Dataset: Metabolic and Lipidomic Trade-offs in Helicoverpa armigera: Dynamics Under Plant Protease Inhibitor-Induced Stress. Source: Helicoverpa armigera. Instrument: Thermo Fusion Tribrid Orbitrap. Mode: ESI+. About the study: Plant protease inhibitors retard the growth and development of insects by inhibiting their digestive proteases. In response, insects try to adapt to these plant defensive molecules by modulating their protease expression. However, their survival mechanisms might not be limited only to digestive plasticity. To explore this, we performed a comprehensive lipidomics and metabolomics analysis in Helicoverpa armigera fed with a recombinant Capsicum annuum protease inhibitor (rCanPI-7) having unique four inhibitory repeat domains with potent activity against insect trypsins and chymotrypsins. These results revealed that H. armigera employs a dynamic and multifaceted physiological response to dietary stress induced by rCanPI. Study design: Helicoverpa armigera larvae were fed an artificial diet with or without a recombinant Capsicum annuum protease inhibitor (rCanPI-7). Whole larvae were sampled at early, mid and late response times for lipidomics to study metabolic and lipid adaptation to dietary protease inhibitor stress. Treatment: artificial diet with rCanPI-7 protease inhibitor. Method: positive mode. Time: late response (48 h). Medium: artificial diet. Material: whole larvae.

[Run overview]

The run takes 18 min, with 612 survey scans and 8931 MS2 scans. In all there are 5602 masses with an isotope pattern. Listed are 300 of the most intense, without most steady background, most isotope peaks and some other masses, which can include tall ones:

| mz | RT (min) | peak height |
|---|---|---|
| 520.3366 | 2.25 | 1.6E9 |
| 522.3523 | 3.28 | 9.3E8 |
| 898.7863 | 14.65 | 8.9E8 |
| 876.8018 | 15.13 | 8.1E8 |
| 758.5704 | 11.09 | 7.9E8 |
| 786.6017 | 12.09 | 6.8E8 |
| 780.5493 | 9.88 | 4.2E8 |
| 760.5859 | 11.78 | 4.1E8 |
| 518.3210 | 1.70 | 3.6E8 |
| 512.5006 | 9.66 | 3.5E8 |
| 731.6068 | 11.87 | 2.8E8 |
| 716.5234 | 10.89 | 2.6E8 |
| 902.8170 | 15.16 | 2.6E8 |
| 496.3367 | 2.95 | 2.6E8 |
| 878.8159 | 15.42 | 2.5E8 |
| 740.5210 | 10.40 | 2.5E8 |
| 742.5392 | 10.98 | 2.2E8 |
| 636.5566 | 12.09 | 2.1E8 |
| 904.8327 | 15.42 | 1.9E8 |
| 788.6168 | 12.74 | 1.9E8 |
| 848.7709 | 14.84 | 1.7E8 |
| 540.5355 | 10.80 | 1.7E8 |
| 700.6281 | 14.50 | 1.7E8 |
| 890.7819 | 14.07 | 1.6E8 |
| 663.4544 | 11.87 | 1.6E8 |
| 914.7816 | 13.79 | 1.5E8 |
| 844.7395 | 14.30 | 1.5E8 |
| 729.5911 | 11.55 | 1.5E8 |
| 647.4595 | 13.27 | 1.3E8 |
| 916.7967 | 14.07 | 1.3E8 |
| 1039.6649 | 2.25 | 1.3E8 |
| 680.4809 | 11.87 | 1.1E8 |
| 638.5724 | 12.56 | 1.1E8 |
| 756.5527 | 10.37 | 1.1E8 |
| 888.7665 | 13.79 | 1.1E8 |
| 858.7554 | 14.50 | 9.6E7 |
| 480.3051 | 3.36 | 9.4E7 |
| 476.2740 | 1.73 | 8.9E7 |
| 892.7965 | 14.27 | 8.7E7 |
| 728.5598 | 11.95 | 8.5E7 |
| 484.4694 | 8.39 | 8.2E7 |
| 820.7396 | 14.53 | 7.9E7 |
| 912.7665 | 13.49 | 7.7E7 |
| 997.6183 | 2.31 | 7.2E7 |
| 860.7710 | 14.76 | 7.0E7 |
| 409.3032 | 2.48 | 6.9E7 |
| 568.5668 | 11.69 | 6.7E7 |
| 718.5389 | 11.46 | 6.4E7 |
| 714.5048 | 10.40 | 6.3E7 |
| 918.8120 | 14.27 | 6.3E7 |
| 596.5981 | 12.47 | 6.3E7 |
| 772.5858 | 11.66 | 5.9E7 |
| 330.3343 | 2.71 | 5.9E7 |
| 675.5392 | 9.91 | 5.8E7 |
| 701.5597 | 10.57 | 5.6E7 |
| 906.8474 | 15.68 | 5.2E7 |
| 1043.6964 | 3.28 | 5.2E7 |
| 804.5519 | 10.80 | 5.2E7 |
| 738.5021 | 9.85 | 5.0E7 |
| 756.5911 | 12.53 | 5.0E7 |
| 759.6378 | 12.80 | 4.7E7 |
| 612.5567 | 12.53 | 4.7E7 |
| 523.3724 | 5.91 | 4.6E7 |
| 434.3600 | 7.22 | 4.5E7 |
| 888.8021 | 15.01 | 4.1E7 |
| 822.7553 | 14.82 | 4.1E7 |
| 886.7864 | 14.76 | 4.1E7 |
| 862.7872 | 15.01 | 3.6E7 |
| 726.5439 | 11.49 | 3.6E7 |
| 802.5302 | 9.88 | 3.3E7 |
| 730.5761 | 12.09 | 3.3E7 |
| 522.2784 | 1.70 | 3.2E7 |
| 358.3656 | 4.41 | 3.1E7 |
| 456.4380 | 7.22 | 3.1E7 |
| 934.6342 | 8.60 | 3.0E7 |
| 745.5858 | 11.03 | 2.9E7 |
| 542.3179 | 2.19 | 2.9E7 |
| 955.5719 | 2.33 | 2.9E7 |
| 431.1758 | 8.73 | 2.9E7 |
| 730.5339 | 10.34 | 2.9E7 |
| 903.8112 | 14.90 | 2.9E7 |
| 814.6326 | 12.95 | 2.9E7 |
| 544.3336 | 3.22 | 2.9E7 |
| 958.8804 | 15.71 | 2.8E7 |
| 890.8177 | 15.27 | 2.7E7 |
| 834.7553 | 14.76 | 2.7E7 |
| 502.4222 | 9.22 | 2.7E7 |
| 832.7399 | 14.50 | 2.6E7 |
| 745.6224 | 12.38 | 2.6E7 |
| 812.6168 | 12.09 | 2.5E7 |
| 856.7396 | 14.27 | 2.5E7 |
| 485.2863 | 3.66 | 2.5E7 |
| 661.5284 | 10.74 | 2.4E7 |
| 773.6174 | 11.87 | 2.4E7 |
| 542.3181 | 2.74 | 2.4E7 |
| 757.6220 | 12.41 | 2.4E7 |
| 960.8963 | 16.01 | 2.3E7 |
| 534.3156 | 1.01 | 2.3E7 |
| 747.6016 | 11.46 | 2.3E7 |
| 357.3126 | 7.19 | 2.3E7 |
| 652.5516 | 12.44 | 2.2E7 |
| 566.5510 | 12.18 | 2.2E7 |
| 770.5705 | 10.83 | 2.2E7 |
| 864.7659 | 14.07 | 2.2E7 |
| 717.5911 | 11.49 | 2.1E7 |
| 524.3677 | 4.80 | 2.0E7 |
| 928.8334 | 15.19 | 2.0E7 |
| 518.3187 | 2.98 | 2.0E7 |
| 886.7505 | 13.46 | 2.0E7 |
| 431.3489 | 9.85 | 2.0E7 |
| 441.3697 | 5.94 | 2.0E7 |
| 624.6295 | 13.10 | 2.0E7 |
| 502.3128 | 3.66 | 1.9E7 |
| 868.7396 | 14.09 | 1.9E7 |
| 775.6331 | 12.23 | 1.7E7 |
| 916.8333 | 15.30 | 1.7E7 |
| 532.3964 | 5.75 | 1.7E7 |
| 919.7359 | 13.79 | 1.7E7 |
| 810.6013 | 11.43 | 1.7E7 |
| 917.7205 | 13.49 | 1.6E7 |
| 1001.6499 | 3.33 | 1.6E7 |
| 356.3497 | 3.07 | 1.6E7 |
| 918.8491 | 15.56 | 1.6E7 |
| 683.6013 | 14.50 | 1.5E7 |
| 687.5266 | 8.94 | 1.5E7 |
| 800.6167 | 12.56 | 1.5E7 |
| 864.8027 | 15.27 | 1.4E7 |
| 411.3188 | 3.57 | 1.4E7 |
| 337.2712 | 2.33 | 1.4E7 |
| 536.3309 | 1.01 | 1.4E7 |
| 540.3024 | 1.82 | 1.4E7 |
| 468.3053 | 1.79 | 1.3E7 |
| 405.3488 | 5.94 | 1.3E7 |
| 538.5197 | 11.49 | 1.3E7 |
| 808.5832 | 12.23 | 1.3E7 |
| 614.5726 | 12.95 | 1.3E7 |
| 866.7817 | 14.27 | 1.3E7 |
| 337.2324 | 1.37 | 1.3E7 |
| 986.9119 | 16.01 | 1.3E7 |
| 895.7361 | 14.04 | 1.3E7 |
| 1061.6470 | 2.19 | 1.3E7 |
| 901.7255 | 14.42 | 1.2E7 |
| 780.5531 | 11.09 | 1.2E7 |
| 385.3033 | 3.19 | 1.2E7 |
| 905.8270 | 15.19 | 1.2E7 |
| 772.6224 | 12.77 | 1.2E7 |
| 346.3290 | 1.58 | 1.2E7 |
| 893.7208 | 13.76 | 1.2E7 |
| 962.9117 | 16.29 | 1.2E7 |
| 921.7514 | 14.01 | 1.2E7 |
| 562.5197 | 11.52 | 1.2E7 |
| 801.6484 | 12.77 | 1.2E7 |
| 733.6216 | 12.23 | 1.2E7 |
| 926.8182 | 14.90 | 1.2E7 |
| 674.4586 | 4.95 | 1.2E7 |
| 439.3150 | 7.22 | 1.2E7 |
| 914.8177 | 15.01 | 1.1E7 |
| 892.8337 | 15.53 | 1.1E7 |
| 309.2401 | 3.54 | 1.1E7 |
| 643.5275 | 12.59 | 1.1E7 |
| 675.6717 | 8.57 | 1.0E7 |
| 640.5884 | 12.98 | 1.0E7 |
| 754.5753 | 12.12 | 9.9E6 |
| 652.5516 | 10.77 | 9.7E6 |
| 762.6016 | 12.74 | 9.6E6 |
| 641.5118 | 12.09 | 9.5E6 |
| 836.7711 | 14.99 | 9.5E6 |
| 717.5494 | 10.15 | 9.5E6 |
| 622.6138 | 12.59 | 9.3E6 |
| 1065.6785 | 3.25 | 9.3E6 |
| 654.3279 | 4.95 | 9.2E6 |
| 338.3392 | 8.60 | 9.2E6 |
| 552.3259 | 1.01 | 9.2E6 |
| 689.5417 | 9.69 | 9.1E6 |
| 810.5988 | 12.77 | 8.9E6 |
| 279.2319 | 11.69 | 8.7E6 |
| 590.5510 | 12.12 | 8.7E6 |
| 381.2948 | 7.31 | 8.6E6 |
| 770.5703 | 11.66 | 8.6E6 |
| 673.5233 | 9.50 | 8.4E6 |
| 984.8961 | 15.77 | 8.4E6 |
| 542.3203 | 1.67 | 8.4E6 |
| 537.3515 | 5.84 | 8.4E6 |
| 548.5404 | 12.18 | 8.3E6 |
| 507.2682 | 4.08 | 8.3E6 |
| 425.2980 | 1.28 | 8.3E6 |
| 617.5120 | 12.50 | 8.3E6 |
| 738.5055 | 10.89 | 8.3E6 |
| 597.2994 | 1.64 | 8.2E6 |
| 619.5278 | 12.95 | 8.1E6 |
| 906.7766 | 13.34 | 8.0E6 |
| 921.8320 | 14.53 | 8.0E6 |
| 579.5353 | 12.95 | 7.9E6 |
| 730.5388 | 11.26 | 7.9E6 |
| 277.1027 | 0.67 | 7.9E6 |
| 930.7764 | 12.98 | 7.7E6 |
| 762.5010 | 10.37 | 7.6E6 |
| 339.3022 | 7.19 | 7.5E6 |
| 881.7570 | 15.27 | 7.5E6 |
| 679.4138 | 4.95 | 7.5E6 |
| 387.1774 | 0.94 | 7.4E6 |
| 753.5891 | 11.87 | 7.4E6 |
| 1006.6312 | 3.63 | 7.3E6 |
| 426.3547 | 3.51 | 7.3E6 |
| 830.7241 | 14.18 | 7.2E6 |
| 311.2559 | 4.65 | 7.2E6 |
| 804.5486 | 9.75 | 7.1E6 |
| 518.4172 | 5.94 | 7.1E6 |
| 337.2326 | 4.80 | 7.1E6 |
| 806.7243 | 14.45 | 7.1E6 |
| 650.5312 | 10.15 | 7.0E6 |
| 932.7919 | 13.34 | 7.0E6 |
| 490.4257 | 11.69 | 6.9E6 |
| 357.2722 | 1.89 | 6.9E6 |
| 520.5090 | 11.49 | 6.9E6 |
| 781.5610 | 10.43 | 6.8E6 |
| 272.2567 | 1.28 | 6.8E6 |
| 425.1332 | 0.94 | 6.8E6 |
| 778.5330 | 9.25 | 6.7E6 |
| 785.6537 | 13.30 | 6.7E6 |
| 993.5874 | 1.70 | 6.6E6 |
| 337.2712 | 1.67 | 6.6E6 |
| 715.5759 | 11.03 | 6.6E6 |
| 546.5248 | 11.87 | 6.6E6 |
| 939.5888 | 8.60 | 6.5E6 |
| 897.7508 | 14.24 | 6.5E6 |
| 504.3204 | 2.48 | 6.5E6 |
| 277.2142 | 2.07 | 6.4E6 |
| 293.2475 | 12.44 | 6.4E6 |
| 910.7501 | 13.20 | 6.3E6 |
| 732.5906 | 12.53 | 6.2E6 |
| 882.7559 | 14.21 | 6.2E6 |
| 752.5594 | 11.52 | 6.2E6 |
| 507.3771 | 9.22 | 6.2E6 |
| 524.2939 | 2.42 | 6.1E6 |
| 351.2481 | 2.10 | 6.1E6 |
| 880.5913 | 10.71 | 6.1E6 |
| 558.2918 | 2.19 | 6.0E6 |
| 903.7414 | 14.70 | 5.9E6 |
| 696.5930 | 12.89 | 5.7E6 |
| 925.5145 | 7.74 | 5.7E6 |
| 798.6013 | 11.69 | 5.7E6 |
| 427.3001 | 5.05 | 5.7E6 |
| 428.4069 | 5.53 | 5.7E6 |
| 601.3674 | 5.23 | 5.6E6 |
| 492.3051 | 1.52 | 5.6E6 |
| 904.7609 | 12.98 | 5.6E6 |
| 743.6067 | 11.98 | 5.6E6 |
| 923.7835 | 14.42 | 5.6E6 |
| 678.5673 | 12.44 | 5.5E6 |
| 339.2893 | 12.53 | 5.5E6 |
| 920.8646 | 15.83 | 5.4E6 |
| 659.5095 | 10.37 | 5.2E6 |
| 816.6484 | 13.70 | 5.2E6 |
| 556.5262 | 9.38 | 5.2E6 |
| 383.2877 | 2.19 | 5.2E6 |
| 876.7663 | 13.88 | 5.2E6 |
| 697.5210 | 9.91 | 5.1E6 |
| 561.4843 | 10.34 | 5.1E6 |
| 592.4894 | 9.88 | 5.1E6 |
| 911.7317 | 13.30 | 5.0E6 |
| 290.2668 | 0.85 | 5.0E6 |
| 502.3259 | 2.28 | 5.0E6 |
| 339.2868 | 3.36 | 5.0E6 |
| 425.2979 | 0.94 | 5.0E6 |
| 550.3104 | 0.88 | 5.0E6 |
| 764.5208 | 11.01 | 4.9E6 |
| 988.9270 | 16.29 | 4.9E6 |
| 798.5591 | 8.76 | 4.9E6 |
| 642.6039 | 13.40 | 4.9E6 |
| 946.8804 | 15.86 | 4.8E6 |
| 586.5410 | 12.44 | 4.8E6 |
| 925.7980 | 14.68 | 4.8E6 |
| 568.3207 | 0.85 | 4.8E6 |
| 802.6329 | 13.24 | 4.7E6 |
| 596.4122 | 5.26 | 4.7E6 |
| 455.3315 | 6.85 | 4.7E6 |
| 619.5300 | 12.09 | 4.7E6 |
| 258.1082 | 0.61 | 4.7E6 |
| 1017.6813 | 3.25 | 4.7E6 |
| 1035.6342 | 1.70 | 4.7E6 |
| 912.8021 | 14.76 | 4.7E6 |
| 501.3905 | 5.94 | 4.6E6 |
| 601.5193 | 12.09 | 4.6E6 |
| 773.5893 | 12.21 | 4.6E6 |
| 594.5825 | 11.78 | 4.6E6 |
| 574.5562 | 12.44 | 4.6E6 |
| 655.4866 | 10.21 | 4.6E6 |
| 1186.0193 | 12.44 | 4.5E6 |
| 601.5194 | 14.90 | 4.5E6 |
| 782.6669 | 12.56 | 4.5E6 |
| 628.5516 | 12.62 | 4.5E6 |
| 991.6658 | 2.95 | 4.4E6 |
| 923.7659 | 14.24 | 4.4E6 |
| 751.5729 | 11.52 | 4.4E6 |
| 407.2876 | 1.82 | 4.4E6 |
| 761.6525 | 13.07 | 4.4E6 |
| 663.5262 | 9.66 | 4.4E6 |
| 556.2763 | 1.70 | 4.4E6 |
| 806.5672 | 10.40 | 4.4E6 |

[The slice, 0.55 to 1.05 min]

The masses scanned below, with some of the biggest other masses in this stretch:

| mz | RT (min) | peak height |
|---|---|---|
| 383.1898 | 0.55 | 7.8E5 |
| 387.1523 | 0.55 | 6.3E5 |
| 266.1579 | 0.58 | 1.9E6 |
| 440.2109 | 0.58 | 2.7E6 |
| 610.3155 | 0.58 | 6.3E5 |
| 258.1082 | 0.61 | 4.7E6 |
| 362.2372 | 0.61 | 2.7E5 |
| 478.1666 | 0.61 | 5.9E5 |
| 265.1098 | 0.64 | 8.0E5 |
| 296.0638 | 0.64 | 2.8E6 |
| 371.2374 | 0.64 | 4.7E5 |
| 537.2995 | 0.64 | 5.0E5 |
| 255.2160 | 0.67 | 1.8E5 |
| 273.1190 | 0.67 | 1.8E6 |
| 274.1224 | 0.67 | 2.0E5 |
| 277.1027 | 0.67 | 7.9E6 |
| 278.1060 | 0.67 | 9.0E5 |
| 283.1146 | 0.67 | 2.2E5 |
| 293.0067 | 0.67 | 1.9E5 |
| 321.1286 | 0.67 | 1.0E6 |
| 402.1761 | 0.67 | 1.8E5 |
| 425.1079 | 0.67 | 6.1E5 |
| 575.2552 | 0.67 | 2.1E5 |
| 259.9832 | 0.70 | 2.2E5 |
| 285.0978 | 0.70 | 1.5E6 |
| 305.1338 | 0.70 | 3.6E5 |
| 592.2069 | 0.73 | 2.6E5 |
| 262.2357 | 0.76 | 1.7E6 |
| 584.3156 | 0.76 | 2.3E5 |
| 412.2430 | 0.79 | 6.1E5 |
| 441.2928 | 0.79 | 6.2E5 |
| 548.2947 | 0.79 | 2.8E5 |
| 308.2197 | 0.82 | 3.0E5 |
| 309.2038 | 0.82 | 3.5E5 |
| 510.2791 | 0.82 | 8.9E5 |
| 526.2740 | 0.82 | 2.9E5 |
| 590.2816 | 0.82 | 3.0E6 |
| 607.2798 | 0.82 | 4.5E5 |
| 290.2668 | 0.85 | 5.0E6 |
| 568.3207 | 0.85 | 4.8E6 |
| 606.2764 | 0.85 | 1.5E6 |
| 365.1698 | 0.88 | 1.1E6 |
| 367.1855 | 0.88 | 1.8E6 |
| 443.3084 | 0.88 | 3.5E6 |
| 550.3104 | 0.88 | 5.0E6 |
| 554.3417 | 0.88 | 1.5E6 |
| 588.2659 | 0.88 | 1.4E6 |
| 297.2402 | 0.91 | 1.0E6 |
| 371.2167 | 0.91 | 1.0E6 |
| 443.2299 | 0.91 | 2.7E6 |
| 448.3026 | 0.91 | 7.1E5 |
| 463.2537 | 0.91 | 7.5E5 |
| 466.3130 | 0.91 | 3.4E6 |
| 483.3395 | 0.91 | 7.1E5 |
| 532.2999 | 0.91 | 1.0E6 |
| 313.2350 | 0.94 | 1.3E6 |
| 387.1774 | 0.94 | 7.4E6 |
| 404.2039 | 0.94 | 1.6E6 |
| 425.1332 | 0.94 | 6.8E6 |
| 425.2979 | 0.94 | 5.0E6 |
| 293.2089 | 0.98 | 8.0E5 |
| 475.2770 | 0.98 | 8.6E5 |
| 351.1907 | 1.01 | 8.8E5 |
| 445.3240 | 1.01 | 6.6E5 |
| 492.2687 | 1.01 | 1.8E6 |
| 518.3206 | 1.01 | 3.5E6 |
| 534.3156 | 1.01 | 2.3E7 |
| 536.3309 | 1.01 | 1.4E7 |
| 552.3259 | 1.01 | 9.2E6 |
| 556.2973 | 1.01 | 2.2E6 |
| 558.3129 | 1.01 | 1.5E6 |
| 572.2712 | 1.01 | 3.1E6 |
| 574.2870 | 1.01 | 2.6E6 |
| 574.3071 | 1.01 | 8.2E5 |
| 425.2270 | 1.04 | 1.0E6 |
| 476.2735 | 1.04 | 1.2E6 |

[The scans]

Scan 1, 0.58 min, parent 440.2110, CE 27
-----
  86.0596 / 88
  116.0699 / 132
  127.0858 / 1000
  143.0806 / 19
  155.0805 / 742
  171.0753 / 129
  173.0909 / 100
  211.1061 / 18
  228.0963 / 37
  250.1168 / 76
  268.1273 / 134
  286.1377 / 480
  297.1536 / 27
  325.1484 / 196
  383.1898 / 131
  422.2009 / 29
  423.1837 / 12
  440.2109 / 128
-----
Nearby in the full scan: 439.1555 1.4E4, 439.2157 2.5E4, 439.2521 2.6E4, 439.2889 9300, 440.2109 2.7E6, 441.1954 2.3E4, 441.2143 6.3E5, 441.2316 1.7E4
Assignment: Likely NCC(=O)N1CCCC1C(=O)N1CC(O)CC1C(=O)NCC(=O)N1CCCC1C(=O)O or a close isomer (C19H29N5O7, [M+H]+). (p = 0.72).
Peaks:
m/z 440.2109 C19H30N5O7+ precursor
m/z 383.1898 C17H27N4O6+
m/z 325.1484 C14H21N4O5+
m/z 286.1377 C12H20N3O5+
m/z 268.1273 C12H18N3O4+
m/z 250.1168 C12H16N3O3+
m/z 173.0909 C7H13N2O3+
m/z 171.0753 C7H11N2O3+
m/z 155.0805 C7H11N2O2+
m/z 127.0858 C6H11N2O+
m/z 116.0699 C5H10NO2+
m/z 86.0596 C4H8NO+

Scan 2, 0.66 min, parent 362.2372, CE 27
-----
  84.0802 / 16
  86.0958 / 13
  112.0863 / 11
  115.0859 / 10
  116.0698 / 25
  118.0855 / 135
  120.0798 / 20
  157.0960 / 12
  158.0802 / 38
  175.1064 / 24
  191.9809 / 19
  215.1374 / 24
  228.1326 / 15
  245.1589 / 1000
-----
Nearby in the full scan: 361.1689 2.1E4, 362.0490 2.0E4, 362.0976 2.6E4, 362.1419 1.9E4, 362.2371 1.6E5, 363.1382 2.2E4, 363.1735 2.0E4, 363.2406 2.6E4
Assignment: Tentative composition C14H36NO9+. This ion alone may not settle the call. (p = 0.62).
Peaks:
m/z 118.0855 C5H12NO2+

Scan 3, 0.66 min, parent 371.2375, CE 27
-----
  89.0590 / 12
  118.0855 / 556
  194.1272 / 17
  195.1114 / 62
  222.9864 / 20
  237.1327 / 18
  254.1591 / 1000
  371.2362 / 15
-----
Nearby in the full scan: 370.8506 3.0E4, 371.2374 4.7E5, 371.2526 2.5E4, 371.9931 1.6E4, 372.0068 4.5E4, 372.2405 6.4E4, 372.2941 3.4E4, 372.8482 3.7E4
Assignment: By mass alone: 118.0855 C5H12NO2+. Candidate ion formulas, none certain: C19H35N2O3S+, score 0.09. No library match.

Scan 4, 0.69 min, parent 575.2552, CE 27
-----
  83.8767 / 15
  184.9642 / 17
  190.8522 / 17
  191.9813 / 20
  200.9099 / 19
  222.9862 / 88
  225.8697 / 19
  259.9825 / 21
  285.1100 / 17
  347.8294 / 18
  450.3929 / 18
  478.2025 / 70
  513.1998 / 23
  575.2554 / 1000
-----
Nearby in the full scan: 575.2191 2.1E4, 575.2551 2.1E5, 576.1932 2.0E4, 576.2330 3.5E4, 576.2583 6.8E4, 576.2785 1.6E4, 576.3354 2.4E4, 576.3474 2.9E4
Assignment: Tentative composition C25H40KN6O7+. This ion alone may not settle the call. (p = 0.73).
Peaks:
m/z 575.2554 C25H40KN6O7+ precursor
m/z 478.2025 C20H33KN5O6+

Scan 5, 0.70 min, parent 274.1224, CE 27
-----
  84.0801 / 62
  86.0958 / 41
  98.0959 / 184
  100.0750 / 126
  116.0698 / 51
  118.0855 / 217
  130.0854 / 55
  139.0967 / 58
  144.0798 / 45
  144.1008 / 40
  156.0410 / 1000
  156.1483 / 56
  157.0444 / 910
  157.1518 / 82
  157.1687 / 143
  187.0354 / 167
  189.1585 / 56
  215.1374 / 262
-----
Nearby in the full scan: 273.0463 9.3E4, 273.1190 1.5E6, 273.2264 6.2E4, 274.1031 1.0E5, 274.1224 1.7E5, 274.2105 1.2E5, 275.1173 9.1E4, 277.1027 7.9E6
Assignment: By mass alone: 118.0855 C5H12NO2+, 116.0698 C5H10NO2+, 98.0959 C6H12N+, 84.0801 C5H10N+. No formula scored well. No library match. The spectrum may be mixed.

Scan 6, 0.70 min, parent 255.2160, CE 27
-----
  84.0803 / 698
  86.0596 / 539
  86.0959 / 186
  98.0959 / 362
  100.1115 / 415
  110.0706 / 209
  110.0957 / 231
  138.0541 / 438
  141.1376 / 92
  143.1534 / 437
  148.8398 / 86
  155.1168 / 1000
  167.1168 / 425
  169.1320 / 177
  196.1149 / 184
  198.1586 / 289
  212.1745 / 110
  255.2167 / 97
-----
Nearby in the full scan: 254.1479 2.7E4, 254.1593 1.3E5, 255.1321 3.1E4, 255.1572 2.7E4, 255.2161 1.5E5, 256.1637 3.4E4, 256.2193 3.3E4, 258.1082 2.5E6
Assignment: By mass alone: 143.1534 C8H19N2+, 141.1376 C8H17N2+, 100.1115 C6H14N+, 98.0959 C6H12N+, 86.0959 C5H12N+, 86.0596 C4H8NO+, 84.0803 C5H10N+. Often a marker: 86.0959 (leucine or isoleucine immonium), 84.0803 (lysine or pipecolate immonium); isomers are possible. No formula scored well. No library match.

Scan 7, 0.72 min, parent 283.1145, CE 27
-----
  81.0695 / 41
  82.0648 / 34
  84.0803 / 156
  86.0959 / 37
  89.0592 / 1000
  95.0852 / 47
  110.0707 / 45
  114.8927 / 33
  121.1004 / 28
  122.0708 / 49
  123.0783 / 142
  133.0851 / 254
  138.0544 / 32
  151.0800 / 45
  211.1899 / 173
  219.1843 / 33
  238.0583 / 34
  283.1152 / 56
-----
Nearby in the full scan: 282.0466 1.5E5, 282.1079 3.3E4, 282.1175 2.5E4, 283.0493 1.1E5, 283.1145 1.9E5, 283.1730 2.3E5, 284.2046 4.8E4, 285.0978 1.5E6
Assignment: By mass alone: 89.0592 C4H9O2+, 84.0803 C5H10N+. Often a marker: 89.0592 (polyethylene glycol unit), 84.0803 (lysine or pipecolate immonium); isomers are possible. No formula scored well. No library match. The spectrum may be mixed.

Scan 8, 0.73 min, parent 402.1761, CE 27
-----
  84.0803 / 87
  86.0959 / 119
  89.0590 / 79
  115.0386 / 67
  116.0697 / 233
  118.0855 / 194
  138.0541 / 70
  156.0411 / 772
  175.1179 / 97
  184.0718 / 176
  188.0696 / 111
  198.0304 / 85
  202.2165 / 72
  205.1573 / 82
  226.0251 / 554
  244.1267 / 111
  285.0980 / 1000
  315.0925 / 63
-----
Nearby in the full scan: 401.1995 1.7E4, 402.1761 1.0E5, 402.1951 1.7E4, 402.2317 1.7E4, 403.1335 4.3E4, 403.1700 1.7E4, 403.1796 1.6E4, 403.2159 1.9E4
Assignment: By mass alone: 118.0855 C5H12NO2+, 116.0697 C5H10NO2+, 89.0590 C4H9O2+, 86.0959 C5H12N+, 84.0803 C5H10N+. No formula scored well. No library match.

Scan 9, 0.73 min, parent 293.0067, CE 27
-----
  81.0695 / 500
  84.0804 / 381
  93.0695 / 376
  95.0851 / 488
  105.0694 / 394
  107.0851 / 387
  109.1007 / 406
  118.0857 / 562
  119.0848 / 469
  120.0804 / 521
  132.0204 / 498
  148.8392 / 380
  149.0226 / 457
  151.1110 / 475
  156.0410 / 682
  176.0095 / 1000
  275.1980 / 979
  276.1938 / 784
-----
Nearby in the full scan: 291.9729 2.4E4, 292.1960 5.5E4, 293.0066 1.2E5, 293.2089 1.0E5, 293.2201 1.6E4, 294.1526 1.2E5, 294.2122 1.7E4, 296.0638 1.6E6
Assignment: By mass alone: 84.0804 C5H10N+, 81.0695 C6H9+. Often a marker: 84.0804 (lysine or pipecolate immonium); isomers are possible. No formula scored well. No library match. The spectrum may be mixed.

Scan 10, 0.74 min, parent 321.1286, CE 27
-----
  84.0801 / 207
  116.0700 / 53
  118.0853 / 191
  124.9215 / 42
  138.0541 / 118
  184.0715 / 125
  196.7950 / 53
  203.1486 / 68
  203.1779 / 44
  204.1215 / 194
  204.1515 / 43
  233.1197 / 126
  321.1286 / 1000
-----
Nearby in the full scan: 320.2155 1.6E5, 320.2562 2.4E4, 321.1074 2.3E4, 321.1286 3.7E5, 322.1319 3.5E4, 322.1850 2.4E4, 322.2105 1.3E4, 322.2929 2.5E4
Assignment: By mass alone: 118.0853 C5H12NO2+, 116.0700 C5H10NO2+, 84.0801 C5H10N+. Often a marker: 84.0801 (lysine or pipecolate immonium); isomers are possible. Candidate ion formulas, none certain: C12H21N2O8+, score 0.29. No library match.

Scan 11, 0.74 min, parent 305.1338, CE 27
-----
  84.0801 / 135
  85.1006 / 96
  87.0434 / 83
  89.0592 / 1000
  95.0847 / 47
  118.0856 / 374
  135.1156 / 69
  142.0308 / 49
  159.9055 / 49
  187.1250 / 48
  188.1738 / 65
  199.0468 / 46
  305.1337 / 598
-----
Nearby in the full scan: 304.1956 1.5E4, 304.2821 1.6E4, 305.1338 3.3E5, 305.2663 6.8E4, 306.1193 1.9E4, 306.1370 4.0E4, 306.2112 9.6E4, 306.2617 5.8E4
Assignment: By mass alone: 118.0856 C5H12NO2+, 89.0592 C4H9O2+, 87.0434 C4H7O2+, 85.1006 C6H13+, 84.0801 C5H10N+. Often a marker: 89.0592 (polyethylene glycol unit); isomers are possible. Candidate ion formulas, none certain: C12H21N2O7+, score 0.46. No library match.

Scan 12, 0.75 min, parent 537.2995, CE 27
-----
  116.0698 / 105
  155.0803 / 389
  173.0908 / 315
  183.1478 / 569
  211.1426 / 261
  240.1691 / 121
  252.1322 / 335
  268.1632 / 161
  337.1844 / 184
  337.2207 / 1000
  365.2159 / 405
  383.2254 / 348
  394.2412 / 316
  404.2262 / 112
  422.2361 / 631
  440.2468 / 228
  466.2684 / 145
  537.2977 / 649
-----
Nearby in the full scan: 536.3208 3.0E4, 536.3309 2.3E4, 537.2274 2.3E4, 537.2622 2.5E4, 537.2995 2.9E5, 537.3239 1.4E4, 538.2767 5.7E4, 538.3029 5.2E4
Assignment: [M+H]+ of C25H40N6O7; a weak lead is CCC(C)C(NC(=O)C1CCCN1C(=O)CNC(=O)C1CCCN1)C(=O)NCC(=O)N1CCCC1C(=O)O or something close to it. (p = 0.52). Likely class: Polypeptides.
Structure candidates for C25H40N6O7 [M+H]+, most likely first:
CCC(C)C(NC(=O)C1CCCN1C(=O)CNC(=O)C1CCCN1)C(=O)NCC(=O)N1CCCC1C(=O)O 0.29
CC(C)CC(NC(=O)C1CCCN1C(=O)CNC(=O)C1CCCN1)C(=O)NCC(=O)N1CCCC1C(=O)O (in silico) 0.07
none of these 0.64
Peaks:
m/z 537.2977 C25H41N6O7+ precursor
m/z 440.2468 C20H34N5O6+
m/z 422.2361 C20H32N5O5+
m/z 404.2262 C20H30N5O4+
m/z 394.2412 C19H32N5O4+
m/z 268.1632 C13H22N3O3+
m/z 252.1322 C12H18N3O3+
m/z 240.1691 C12H22N3O2+
m/z 211.1426 C11H19N2O2+
m/z 183.1478 C10H19N2O+
m/z 173.0908 C7H13N2O3+
m/z 155.0803 C7H11N2O2+
m/z 116.0698 C5H10NO2+

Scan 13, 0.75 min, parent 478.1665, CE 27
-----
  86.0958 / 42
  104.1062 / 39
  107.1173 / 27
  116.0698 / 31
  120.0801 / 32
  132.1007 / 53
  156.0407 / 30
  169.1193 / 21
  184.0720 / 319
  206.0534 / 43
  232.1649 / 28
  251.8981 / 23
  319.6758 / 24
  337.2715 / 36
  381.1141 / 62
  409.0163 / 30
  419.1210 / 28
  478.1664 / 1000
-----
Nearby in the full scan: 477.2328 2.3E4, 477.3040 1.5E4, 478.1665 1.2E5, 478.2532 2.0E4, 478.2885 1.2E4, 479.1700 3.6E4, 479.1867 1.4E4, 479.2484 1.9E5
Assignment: Comes out with scan 1, and the two masses fit one molecule, C19H29N5O7, as [M+H]+ there and [M+K]+ here. From this scan alone: By mass alone: 116.0698 C5H10NO2+, 104.1062 C5H14NO+, 86.0958 C5H12N+. No formula scored well. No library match.

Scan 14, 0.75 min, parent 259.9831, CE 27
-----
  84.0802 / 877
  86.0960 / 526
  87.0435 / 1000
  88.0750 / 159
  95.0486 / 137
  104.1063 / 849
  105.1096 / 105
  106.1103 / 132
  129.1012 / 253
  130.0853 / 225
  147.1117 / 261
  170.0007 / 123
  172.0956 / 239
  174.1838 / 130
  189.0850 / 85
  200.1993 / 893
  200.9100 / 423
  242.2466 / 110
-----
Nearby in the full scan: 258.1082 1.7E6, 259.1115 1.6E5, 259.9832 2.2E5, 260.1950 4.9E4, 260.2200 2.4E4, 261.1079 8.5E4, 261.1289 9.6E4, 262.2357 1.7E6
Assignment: Appears at about the same time as scan 4, which has this ion among its fragments, so it may be a piece broken off in the ion source. Without that clue: Precursor loses C3H9N to 200.9100. No formula scored well. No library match.

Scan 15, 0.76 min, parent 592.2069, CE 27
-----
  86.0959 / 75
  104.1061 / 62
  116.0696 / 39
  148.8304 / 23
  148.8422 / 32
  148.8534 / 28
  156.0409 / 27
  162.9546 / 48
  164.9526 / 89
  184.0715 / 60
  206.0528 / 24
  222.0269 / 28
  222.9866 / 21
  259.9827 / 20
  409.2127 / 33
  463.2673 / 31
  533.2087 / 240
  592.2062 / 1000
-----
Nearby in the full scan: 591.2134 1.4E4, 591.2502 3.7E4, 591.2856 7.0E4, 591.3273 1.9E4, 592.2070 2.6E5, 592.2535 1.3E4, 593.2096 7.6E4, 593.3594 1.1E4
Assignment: By mass alone: 116.0696 C5H10NO2+, 104.1061 C5H14NO+, 86.0959 C5H12N+. Often a marker: 104.1061 (choline); isomers are possible. No formula scored well. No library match.

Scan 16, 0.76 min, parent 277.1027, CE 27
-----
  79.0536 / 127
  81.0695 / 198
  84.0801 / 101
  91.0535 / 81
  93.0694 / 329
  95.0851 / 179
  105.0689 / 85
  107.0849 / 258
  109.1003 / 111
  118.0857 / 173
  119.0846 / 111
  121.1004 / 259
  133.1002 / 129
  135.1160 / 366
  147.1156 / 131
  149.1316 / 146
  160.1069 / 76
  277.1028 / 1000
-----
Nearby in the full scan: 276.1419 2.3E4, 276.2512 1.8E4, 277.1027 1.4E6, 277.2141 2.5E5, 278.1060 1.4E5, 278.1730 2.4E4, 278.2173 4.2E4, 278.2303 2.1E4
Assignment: Tentative composition C10H17N2O7+. The call may need more than this one scan. (p = 0.68).
Structure candidates for C10H16N2O7 [M+H]+, most likely first:
.gamma.-Glutamyl-L-glutamic Acid, NC(CCC(=O)NC(CCC(=O)O)C(=O)O)C(=O)O 0.07
Glu-glu, NC(CCC(=O)O)C(=O)NC(CCC(=O)O)C(=O)O 0.04
none of these 0.89
Peaks:
m/z 277.1028 C10H17N2O7+ precursor
m/z 121.1004 C9H13+
m/z 119.0846 C9H11+
m/z 118.0857 C5H12NO2+
m/z 109.1003 C8H13+
m/z 107.0849 C8H11+
m/z 105.0689 C8H9+
m/z 95.0851 C7H11+
m/z 93.0694 C7H9+
m/z 91.0535 C7H7+
m/z 84.0801 C5H10N+
m/z 81.0695 C6H9+
m/z 79.0536 C6H7+

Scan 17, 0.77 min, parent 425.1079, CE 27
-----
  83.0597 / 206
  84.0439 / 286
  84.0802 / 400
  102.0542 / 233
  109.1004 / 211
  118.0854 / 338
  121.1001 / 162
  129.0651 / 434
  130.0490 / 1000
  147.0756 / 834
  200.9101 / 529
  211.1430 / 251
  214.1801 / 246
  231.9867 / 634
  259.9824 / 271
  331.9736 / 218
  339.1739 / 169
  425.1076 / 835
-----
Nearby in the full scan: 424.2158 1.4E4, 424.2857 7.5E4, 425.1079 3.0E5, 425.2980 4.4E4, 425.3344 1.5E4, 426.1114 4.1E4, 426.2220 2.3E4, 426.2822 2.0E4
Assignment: By mass alone: 118.0854 C5H12NO2+, 102.0542 C4H8NO2+, 84.0802 C5H10N+. Often a marker: 84.0802 (lysine or pipecolate immonium); isomers are possible. No formula scored well. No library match.

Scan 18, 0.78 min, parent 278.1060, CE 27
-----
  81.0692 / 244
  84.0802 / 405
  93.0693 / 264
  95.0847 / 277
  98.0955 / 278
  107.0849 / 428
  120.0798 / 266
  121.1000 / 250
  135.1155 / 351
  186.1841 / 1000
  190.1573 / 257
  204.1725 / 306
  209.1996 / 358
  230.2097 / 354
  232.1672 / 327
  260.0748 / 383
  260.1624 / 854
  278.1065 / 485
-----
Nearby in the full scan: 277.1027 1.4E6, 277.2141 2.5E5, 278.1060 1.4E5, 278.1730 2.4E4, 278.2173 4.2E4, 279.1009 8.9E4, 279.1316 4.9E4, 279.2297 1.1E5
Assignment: By mass alone: 98.0955 C6H12N+, 84.0802 C5H10N+. Often a marker: 84.0802 (lysine or pipecolate immonium); isomers are possible. No formula scored well. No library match.

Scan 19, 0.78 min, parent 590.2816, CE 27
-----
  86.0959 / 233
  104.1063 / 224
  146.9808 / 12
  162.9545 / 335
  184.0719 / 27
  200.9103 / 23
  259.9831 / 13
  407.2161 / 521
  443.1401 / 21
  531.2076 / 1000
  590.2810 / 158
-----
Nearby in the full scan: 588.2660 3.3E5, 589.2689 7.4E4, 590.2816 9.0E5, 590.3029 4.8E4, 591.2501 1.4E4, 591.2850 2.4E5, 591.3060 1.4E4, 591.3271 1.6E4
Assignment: A weak lead: LPC 18:2;O2, C26H50NO9P, [M+K]+. This ion alone may not settle the call. (p = 0.61).
Peaks:
m/z 590.2810 C26H50KNO9P+ precursor
m/z 531.2076 C23H41KO9P+
m/z 162.9545 C2H5KO4P+
m/z 104.1063 C5H14NO+
m/z 86.0959 C5H12N+

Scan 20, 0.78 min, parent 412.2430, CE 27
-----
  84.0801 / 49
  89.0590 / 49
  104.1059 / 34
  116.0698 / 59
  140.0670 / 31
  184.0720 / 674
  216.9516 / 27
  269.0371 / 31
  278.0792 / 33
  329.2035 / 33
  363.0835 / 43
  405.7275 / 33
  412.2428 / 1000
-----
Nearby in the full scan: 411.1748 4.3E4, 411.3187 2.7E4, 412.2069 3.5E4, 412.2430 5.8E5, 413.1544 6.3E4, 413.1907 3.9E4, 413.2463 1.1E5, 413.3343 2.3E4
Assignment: Ion formula C18H39NO7P+; adduct and structure open. (p = 0.95). Likely class: Glycerophospholipids. A better scan would help confirm this.
Peaks:
m/z 412.2428 C18H39NO7P+ precursor
m/z 184.0720 C5H15NO4P+
m/z 116.0698 C5H10NO2+
m/z 104.1059 C5H14NO+
m/z 89.0590 C4H9O2+
m/z 84.0801 C5H10N+

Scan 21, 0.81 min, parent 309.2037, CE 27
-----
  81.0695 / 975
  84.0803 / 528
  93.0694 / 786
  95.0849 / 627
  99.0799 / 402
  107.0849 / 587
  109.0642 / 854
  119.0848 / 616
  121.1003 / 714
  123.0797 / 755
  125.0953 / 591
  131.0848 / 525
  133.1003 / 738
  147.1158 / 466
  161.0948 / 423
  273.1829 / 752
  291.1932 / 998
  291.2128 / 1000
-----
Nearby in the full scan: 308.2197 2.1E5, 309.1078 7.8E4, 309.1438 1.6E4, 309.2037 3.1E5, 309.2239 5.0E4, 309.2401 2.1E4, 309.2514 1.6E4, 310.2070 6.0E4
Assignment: Precursor loses H2O to 291.1932, 2 H2O to 273.1829. By mass alone: 84.0803 C5H10N+, 81.0695 C6H9+. Often a marker: 84.0803 (lysine or pipecolate immonium); isomers are possible. No formula scored well. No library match.

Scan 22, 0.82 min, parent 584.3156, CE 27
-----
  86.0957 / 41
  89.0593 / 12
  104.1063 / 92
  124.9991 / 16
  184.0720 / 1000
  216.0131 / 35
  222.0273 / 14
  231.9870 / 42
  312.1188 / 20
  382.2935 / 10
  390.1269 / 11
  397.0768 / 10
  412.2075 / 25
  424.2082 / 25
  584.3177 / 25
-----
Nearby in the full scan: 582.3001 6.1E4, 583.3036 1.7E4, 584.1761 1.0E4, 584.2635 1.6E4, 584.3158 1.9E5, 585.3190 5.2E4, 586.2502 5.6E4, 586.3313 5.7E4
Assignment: By mass alone: 104.1063 C5H14NO+. Candidate ion formulas, none certain: C31H47NNaO8+, score 0.13. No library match.

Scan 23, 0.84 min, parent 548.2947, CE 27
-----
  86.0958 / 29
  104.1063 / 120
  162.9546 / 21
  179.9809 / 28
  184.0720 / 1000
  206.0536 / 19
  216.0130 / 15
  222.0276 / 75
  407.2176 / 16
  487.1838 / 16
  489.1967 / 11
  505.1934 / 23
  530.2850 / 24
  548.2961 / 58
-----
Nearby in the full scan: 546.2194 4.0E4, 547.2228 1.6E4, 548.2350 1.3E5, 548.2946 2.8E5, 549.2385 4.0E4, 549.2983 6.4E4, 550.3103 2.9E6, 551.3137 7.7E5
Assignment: By mass alone: 104.1063 C5H14NO+. Candidate ion formulas, none certain: C24H48NNaO9P+, score 0.24. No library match.

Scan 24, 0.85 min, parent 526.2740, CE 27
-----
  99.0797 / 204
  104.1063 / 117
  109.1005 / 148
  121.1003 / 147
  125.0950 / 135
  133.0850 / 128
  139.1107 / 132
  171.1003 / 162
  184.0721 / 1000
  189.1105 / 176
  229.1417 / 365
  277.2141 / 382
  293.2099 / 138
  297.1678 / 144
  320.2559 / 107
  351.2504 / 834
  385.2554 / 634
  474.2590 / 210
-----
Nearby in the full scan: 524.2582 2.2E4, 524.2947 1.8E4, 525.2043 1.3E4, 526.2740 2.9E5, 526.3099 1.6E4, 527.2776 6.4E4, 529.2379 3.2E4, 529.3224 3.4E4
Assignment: Precursor loses C2H8NO4P to 385.2554. By mass alone: 104.1063 C5H14NO+. Candidate ion formulas, none certain: C23H45NO10P+, score 0.16. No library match.

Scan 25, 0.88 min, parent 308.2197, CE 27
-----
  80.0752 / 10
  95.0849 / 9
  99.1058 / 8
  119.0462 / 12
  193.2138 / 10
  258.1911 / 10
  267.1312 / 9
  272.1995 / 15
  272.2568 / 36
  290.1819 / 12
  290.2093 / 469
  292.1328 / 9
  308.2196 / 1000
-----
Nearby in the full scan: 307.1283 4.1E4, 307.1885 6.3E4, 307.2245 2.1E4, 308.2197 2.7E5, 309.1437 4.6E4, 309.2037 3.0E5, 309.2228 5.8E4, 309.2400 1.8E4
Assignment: Tentative composition C18H30NO3+. This ion alone may not settle the call. (p = 0.68).
Peaks:
m/z 308.2196 C18H30NO3+ precursor
m/z 290.2093 C18H28NO2+

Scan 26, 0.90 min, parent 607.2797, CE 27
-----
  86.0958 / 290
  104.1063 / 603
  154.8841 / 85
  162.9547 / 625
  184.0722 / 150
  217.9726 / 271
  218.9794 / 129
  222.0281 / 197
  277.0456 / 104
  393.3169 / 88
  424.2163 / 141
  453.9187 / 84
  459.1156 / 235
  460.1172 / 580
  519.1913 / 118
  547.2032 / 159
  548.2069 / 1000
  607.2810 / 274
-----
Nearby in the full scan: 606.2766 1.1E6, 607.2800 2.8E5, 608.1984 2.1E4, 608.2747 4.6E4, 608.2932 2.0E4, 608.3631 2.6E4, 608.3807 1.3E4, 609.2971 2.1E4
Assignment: Precursor loses C3H9N to 548.2069. By mass alone: 104.1063 C5H14NO+, 86.0958 C5H12N+. Often a marker: 104.1063 (choline); isomers are possible. No formula scored well. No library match.

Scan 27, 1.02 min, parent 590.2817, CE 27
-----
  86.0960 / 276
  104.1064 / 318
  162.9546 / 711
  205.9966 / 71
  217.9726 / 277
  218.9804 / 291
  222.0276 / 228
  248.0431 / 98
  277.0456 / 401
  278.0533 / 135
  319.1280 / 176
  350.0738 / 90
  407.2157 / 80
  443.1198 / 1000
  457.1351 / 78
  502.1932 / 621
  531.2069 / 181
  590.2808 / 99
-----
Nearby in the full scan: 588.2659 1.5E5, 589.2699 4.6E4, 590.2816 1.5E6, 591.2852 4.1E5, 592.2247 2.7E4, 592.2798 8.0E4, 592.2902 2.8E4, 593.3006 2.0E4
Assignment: Tentative composition C26H50KNO9P+. This ion alone may not settle the call. (p = 0.56).
Peaks:
m/z 590.2808 C26H50KNO9P+ precursor
m/z 531.2069 C23H41KO9P+
m/z 502.1932 C21H38KNO8P+
m/z 350.0738 C11H22KNO7P+
m/z 248.0431 C7H16KNO4P+
m/z 222.0276 C5H14KNO4P+
m/z 218.9804 C5H9KO5P+
m/z 205.9966 C4H10KNO4P+
m/z 162.9546 C2H5KO4P+
m/z 104.1064 C5H14NO+
m/z 86.0960 C5H12N+

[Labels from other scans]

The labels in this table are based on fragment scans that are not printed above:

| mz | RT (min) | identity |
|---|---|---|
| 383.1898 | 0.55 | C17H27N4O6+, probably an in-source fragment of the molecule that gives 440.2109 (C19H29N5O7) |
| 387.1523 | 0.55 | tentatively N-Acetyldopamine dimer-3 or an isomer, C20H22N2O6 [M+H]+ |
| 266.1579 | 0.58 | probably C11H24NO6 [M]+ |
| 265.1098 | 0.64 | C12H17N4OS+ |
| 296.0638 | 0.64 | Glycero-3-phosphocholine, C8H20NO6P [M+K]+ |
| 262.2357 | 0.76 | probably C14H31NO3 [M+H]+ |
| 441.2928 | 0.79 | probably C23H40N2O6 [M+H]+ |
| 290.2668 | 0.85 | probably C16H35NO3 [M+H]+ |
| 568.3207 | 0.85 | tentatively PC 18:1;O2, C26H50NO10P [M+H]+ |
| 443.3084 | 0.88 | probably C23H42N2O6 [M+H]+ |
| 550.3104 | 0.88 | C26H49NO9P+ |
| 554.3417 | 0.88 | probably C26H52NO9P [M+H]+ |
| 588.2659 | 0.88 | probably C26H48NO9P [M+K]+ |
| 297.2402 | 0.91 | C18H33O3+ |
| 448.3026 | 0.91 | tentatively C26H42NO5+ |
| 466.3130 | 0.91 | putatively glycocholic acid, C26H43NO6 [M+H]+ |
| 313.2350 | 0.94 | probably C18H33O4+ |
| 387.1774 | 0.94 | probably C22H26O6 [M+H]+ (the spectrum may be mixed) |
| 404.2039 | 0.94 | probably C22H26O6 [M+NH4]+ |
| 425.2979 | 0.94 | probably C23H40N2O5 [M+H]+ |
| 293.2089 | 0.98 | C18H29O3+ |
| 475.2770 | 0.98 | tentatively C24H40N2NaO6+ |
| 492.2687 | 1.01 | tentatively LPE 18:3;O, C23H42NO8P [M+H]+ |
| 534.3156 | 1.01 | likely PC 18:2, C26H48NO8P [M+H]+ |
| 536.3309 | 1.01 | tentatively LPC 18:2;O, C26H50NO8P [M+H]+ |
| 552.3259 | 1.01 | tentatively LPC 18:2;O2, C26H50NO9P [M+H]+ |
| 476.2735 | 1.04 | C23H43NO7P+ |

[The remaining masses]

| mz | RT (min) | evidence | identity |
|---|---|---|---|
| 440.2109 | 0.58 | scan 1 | likely NCC(=O)N1CCCC1C(=O)N1CC(O)CC1C(=O)NCC(=O)N1CCCC1C(=O)O or an isomer, C19H29N5O7 [M+H]+ |
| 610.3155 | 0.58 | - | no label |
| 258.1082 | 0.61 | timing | probably [M+H]+ of the molecule that gives 296.0638 (Glycero-3-phosphocholine) |
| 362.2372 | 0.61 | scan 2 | tentatively C14H36NO9+ |
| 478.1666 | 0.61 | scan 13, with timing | probably [M+K]+ of the molecule that gives 440.2109 (C19H29N5O7) |
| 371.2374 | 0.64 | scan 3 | no label |
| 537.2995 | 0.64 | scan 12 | tentatively CCC(C)C(NC(=O)C1CCCN1C(=O)CNC(=O)C1CCCN1)C(=O)NCC(=O)N1CCCC1C(=O)O or an isomer, C25H40N6O7 [M+H]+ |
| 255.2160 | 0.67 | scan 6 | no label |
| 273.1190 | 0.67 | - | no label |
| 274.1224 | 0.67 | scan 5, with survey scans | probably an isotope peak of 273.1190 |
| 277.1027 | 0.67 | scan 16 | tentatively C10H17N2O7+ |
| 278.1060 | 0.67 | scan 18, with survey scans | probably an isotope peak of 277.1027 |
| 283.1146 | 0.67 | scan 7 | no label |
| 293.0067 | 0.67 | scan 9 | no label |
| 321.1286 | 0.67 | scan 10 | no label |
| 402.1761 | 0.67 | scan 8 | no label |
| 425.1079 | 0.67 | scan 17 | no label |
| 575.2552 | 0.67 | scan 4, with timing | probably [M+K]+ of the molecule that gives 537.2995 (C25H40N6O7) |
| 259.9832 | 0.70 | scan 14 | no label |
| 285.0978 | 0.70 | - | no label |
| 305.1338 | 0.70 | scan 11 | no label |
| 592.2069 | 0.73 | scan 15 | no label |
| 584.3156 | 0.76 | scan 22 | no label |
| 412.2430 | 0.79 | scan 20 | probably C18H39NO7P+ |
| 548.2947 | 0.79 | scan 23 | no label |
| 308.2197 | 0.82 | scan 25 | tentatively C18H30NO3+ |
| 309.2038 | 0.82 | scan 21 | no label |
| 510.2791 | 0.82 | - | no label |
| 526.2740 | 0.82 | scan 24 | no label |
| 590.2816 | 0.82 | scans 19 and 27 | tentatively LPC 18:2;O2, C26H50NO9P [M+K]+ |
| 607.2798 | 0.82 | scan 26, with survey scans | probably an isotope peak of 606.2764 |
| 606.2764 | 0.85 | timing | probably [M+K]+ of the molecule that gives 568.3207 (tentatively PC 18:1;O2) |
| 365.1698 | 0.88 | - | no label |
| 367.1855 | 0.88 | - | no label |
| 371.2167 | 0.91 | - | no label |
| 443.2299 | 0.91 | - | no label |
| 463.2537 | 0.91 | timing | probably [M+K]+ of the molecule that gives 425.2979 (C23H40N2O5) |
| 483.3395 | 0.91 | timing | probably [M+NH4]+ of the molecule that gives 466.3130 (putatively glycocholic acid) |
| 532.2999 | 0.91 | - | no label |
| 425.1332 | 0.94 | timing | probably [M+K]+ of the molecule that gives 387.1774 (C22H26O6) |
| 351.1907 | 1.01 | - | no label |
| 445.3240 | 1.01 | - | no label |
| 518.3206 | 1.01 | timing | probably [M+H-H2O]+ of the molecule that gives 536.3309 (tentatively LPC 18:2;O) |
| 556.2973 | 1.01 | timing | probably [M+Na]+ of the molecule that gives 534.3156 (likely PC 18:2) |
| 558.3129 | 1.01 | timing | probably [M+Na]+ of the molecule that gives 536.3309 (tentatively LPC 18:2;O) |
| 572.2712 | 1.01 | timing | probably [M+K]+ of the molecule that gives 534.3156 (likely PC 18:2) |
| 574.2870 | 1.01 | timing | probably [M+K]+ of the molecule that gives 536.3309 (tentatively LPC 18:2;O) |
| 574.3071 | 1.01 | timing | probably [M+Na]+ of the molecule that gives 552.3259 (tentatively LPC 18:2;O2) |
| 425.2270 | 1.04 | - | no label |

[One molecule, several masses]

- At 0.58 min, 3 masses probably come from one molecule, likely NCC(=O)N1CCCC1C(=O)N1CC(O)CC1C(=O)NCC(=O)N1CCCC1C(=O)O or an isomer (C19H29N5O7): 440.2109 [M+H]+, 478.1666 [M+K]+ and 383.1898 fragment.
- At 0.64 min, 2 masses probably come from one molecule, Glycero-3-phosphocholine (C8H20NO6P): 296.0638 [M+K]+ and 258.1082 [M+H]+.
- At 0.64 min, 2 masses probably come from one molecule, tentatively CCC(C)C(NC(=O)C1CCCN1C(=O)CNC(=O)C1CCCN1)C(=O)NCC(=O)N1CCCC1C(=O)O or an isomer (C25H40N6O7): 537.2995 [M+H]+ and 575.2552 [M+K]+.
- At 0.85 min, 2 masses probably come from one molecule, tentatively PC 18:1;O2 (C26H50NO10P): 568.3207 [M+H]+ and 606.2764 [M+K]+.
- At 0.91 min, 2 masses probably come from one molecule, putatively glycocholic acid (C26H43NO6): 466.3130 [M+H]+ and 483.3395 [M+NH4]+.
- At 0.94 min, 2 masses probably come from one molecule, C22H26O6: 387.1774 [M+H]+ and 425.1332 [M+K]+.
- At 0.94 min, 2 masses probably come from one molecule, C23H40N2O5: 425.2979 [M+H]+ and 463.2537 [M+K]+.
- At 1.01 min, 3 masses probably come from one molecule, likely PC 18:2 (C26H48NO8P): 534.3156 [M+H]+, 556.2973 [M+Na]+ and 572.2712 [M+K]+.
- At 1.01 min, 4 masses probably come from one molecule, tentatively LPC 18:2;O (C26H50NO8P): 536.3309 [M+H]+, 558.3129 [M+Na]+, 574.2870 [M+K]+ and 518.3206 [M+H-H2O]+.
- At 1.01 min, 2 masses probably come from one molecule, tentatively LPC 18:2;O2 (C26H50NO9P): 552.3259 [M+H]+ and 574.3071 [M+Na]+.